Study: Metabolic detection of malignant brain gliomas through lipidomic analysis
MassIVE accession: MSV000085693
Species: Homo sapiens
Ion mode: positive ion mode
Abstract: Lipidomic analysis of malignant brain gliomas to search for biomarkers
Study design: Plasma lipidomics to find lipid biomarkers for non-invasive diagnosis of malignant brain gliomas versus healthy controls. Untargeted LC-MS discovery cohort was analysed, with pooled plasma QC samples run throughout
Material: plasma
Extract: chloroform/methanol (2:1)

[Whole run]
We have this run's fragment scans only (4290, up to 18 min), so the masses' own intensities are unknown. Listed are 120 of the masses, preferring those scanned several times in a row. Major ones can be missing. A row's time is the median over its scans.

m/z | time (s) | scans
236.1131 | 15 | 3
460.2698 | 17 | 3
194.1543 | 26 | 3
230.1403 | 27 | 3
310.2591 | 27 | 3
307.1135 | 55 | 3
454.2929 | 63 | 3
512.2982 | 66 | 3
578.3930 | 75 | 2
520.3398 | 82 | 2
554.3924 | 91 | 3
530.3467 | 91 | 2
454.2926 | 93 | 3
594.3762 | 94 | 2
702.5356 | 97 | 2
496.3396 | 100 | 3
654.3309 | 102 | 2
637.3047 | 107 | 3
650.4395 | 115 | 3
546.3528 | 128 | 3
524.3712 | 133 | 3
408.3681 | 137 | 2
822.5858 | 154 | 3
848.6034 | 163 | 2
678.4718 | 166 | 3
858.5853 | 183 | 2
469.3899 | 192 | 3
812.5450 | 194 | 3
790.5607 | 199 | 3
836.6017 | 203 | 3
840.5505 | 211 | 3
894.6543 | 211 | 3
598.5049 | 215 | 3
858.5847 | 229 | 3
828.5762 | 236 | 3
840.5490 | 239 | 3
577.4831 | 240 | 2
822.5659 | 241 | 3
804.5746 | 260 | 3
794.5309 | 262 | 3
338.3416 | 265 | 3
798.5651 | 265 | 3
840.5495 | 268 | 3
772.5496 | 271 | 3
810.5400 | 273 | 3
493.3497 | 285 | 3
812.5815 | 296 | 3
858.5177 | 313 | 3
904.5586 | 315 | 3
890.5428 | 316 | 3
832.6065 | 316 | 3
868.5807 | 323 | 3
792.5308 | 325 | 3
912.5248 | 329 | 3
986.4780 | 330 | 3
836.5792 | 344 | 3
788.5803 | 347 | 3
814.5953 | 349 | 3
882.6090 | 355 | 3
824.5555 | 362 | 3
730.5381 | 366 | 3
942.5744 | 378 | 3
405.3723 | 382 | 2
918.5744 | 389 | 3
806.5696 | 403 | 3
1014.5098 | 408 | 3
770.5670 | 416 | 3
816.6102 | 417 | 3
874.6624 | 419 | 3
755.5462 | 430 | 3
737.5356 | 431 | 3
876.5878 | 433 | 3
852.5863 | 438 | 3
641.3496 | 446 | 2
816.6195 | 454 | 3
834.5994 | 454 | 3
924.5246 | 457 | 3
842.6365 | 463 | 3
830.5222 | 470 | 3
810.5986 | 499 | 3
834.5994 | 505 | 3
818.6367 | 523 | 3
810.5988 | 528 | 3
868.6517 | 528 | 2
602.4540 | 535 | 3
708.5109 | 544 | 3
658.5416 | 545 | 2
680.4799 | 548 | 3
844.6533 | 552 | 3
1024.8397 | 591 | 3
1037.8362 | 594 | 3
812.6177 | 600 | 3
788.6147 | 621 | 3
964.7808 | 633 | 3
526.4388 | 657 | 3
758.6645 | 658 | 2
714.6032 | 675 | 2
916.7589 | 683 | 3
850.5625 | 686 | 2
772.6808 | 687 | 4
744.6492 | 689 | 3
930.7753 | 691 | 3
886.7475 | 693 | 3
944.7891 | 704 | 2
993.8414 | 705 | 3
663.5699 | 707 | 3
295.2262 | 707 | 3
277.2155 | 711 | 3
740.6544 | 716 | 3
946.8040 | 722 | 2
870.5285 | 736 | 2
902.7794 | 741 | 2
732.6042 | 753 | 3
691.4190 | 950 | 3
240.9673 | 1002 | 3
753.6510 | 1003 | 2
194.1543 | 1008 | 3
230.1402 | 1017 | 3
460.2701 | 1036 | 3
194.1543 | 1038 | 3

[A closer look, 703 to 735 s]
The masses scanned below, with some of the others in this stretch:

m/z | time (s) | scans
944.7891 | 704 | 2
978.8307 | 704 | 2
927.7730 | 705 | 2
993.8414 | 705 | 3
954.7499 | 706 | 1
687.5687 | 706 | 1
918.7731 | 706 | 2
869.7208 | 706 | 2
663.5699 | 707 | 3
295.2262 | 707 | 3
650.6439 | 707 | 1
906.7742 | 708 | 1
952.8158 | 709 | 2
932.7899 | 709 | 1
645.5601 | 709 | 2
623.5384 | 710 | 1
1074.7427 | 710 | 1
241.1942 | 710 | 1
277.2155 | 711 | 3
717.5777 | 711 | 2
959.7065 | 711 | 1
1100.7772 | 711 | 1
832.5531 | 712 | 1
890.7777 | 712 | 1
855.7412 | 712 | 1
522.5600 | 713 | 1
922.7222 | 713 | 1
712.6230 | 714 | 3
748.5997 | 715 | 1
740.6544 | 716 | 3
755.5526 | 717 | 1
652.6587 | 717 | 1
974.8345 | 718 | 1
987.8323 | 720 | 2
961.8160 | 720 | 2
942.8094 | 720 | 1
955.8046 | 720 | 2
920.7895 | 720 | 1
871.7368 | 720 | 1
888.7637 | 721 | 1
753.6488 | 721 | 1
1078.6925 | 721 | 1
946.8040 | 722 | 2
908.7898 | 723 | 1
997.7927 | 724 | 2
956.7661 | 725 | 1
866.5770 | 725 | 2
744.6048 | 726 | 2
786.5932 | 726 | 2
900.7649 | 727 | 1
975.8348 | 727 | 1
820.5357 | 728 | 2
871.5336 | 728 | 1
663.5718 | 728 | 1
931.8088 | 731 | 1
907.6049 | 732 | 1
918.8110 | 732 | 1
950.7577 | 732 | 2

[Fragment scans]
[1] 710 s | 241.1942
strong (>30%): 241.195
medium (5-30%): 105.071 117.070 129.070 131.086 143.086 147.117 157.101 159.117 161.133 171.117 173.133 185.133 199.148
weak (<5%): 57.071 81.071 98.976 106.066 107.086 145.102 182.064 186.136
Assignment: Fragment formulas: 199.148 C15H19+, 185.133 C14H17+. Ion formula C18H25+; adduct and structure open.

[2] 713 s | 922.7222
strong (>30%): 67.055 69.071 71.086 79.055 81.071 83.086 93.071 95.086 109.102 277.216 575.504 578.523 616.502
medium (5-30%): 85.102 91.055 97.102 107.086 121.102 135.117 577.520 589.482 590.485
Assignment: By mass alone: 109.102 C8H13+, 95.086 C7H11+, 83.086 C6H11+, 81.071 C6H9+, 67.055 C5H7+. Formula: undetermined. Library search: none.

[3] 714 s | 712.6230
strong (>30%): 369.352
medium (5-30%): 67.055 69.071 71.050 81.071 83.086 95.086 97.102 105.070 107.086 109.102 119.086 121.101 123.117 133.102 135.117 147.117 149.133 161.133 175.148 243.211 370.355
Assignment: Fragment formulas: 369.352 C27H45+, 161.133 C12H17+, 147.117 C11H15+, 135.117 C10H15+, 95.086 C7H11+, 81.071 C6H9+. [M+NH4]+ of C46H78O4; a weak lead is CCCCCCCCC=CCCCCCCCC(=O)OC(=O)OC1CCC2(C)C(=CCC3C2CCC2(C)C(C(C)CCCC(C)C)CCC32)C1 or something close to it. Class: Steroids and steroid derivatives.

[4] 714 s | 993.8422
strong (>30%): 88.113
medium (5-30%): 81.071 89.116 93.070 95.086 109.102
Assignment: By mass alone: 109.102 C8H13+, 95.086 C7H11+, 93.070 C7H9+, 88.113 C5H14N+, 81.071 C6H9+. Formula: undetermined. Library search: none.

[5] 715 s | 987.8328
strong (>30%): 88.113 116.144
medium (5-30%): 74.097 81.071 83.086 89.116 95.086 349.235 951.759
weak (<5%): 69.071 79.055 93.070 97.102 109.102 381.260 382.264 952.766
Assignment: Tentative composition C60H111N2O8+. Another ion of the same compound would help confirm this.

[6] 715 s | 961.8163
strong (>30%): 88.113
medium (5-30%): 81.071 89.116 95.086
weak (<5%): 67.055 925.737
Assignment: Tentative composition C58H109N2O8+. Another ion of the same compound would help confirm this.

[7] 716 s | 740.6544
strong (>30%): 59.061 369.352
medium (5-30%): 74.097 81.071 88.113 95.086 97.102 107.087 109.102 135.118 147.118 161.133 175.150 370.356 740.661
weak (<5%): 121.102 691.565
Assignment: Tentative composition C48H86NO4+. A better scan would help confirm this.

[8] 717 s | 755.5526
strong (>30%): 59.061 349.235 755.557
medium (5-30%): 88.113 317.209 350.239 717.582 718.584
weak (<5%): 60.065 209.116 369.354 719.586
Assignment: By mass alone: 88.113 C5H14N+, 59.061 C2H7N2+. Formula: undetermined. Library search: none.

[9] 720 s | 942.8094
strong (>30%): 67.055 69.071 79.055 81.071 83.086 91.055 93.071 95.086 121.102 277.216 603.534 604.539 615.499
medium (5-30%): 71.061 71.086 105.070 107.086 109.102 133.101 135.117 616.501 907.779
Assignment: Losses from the precursor: H2O + NH3 to 907.779. Assigned ions: 615.499 C39H67O5+, 81.071 C6H9+. Tentative composition C59H108NO7+.

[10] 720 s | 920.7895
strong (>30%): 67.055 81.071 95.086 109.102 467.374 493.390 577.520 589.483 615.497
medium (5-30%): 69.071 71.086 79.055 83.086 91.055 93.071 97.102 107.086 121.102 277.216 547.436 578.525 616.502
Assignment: By mass alone: 109.102 C8H13+, 95.086 C7H11+, 81.071 C6H9+, 69.071 C5H9+, 67.055 C5H7+. Formula: undetermined. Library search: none.

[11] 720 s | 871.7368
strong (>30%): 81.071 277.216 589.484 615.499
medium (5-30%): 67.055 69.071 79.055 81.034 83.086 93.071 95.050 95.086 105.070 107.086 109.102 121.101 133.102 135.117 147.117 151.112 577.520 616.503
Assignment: C55H99O7+; most likely C55H98O7 as [M+H]+. No structure assigned. A better scan would help confirm this.

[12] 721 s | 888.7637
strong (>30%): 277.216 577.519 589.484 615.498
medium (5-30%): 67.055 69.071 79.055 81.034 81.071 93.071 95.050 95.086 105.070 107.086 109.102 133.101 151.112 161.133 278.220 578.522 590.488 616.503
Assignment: Elutes with scan 11, and the two masses fit one molecule, C55H98O7, as [M+H]+ there and [M+NH4]+ here. That would make the ion C55H102NO7+.

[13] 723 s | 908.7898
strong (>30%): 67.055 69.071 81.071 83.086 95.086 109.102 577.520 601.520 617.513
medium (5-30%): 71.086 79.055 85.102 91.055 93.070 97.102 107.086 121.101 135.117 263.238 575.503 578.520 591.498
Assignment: Peaks explained: 577.520 C37H69O4+, 109.102 C8H13+, 95.086 C7H11+, 81.071 C6H9+, 69.071 C5H9+, 67.055 C5H7+. Tentative composition C55H106NO8+.

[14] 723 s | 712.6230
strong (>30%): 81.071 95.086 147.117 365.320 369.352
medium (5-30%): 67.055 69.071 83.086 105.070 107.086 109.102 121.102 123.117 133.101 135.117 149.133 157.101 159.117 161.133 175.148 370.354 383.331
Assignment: [M+NH4]+ of C46H78O4; a weak lead is CCCCCCCCC=CCCCCCCCC(=O)OC(=O)OC1CCC2(C)C(=CCC3C2CCC2(C)C(C(C)CCCC(C)C)CCC32)C1 or something close to it.

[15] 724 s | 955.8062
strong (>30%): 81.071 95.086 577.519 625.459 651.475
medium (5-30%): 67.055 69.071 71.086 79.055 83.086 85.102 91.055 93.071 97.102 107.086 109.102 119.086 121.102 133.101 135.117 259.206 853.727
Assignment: Tentative composition C59H107N2O7+. Another ion of the same compound would help confirm this.

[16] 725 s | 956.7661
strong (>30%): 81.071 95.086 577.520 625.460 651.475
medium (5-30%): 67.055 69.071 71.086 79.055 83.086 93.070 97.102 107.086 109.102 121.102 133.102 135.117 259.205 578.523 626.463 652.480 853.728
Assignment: By mass alone: 95.086 C7H11+, 83.086 C6H11+, 81.071 C6H9+, 69.071 C5H9+, 67.055 C5H7+. Formula: undetermined. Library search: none.

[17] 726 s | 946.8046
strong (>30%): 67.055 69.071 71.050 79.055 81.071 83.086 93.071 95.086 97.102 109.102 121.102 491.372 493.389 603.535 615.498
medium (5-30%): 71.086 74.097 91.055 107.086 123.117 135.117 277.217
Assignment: Assigned ions: 603.535 C39H71O4+, 81.071 C6H9+, 67.055 C5H7+. Tentative composition C58H108NO8+.

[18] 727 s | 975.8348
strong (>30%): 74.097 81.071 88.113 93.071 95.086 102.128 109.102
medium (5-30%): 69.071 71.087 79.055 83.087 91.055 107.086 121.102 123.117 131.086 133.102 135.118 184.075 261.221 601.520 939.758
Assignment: By mass alone: 102.128 C6H16N+, 95.086 C7H11+, 93.071 C7H9+, 81.071 C6H9+, 74.097 C4H12N+. Formula: undetermined. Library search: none.

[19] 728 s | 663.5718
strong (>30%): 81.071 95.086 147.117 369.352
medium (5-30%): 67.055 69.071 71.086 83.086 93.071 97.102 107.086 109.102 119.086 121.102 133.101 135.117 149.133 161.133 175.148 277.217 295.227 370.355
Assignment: Assigned ions: 369.352 C27H45+, 147.117 C11H15+, 81.071 C6H9+. C45H75O3+; most likely C45H74O3 as [M+H]+. No structure assigned.

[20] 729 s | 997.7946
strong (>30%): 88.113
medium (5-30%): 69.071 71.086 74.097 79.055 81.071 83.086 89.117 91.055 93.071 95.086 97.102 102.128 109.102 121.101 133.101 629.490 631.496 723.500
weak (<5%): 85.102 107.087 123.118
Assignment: Tentative composition C58H109O12+. Another ion of the same compound would help confirm this. Some main peaks are unassigned, so the spectrum may be mixed.

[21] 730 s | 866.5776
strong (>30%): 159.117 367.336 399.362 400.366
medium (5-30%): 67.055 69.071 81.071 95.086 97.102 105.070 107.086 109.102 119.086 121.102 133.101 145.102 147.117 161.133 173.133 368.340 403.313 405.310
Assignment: By mass alone: 159.117 C12H15+, 133.101 C10H13+, 105.070 C8H9+, 95.086 C7H11+, 81.071 C6H9+. Formula: undetermined. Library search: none.

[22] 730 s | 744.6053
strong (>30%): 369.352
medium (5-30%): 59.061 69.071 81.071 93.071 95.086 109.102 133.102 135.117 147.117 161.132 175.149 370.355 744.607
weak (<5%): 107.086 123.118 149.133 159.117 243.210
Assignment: By mass alone: 147.117 C11H15+, 109.102 C8H13+, 95.086 C7H11+, 81.071 C6H9+, 59.061 C2H7N2+. Formula: undetermined. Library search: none.

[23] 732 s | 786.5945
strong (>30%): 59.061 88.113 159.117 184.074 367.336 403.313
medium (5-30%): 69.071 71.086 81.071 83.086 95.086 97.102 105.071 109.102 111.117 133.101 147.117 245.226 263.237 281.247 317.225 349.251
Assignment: Tentative composition C44H85NO8P+. The call may need more than this one scan.

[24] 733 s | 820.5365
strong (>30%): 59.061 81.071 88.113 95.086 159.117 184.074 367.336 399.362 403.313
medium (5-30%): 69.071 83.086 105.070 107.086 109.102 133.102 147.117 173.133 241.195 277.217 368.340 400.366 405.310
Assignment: By mass alone: 159.117 C12H15+, 95.086 C7H11+, 88.113 C5H14N+, 81.071 C6H9+, 59.061 C2H7N2+. Formula: undetermined. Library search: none.

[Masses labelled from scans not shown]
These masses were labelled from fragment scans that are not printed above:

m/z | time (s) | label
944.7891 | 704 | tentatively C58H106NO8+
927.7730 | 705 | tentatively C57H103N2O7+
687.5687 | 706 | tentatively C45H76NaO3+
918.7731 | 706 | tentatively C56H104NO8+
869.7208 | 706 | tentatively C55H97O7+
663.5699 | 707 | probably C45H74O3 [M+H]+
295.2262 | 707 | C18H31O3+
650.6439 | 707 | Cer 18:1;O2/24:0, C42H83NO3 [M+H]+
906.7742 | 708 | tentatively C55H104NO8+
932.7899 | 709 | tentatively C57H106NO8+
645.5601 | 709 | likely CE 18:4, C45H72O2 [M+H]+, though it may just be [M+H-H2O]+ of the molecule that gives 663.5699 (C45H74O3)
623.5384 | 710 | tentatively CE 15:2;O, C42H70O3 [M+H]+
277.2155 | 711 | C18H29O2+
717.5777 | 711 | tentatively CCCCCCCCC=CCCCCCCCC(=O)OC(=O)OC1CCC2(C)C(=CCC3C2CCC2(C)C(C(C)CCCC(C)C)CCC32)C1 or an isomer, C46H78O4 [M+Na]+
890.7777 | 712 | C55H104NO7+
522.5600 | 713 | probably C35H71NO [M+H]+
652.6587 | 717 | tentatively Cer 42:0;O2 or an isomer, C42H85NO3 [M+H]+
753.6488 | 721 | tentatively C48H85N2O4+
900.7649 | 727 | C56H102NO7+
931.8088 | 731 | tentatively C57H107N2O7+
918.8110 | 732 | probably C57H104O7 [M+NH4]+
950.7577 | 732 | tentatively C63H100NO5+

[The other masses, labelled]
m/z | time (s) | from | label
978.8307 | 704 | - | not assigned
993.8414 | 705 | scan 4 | not assigned
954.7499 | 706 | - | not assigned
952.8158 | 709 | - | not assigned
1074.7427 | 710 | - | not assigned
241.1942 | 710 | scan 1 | C18H25+
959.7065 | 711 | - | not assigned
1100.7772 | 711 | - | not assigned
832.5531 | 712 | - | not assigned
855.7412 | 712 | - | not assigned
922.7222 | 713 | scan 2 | not assigned
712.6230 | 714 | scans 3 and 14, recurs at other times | tentatively CCCCCCCCC=CCCCCCCCC(=O)OC(=O)OC1CCC2(C)C(=CCC3C2CCC2(C)C(C(C)CCCC(C)C)CCC32)C1 or an isomer, C46H78O4 [M+NH4]+ (perhaps background, or a peak's tail)
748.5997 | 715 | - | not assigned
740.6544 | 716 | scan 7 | tentatively C48H86NO4+
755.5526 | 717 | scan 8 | not assigned
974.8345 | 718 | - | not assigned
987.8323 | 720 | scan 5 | tentatively C60H111N2O8+
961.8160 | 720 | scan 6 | tentatively C58H109N2O8+
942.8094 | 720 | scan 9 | tentatively C59H108NO7+
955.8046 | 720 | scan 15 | tentatively C59H107N2O7+
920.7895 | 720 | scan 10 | not assigned
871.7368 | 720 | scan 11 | probably C55H98O7 [M+H]+
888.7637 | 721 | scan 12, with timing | probably [M+NH4]+ of the molecule that gives 871.7368 (C55H98O7)
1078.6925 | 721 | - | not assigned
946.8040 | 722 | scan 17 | tentatively C58H108NO8+
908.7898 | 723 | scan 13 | tentatively C55H106NO8+
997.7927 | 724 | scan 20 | tentatively C58H109O12+ (the spectrum may be mixed)
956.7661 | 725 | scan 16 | not assigned
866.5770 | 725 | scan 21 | not assigned
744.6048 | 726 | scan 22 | not assigned
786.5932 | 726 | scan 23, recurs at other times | tentatively C44H85NO8P+ (perhaps background, or a peak's tail)
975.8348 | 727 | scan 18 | not assigned
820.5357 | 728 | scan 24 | not assigned
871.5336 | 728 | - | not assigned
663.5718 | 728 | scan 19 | probably C45H74O3 [M+H]+
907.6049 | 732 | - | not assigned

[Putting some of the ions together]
- At 720 s, 2 masses probably come from one molecule, C55H98O7: 871.7368 [M+H]+ and 888.7637 [M+NH4]+.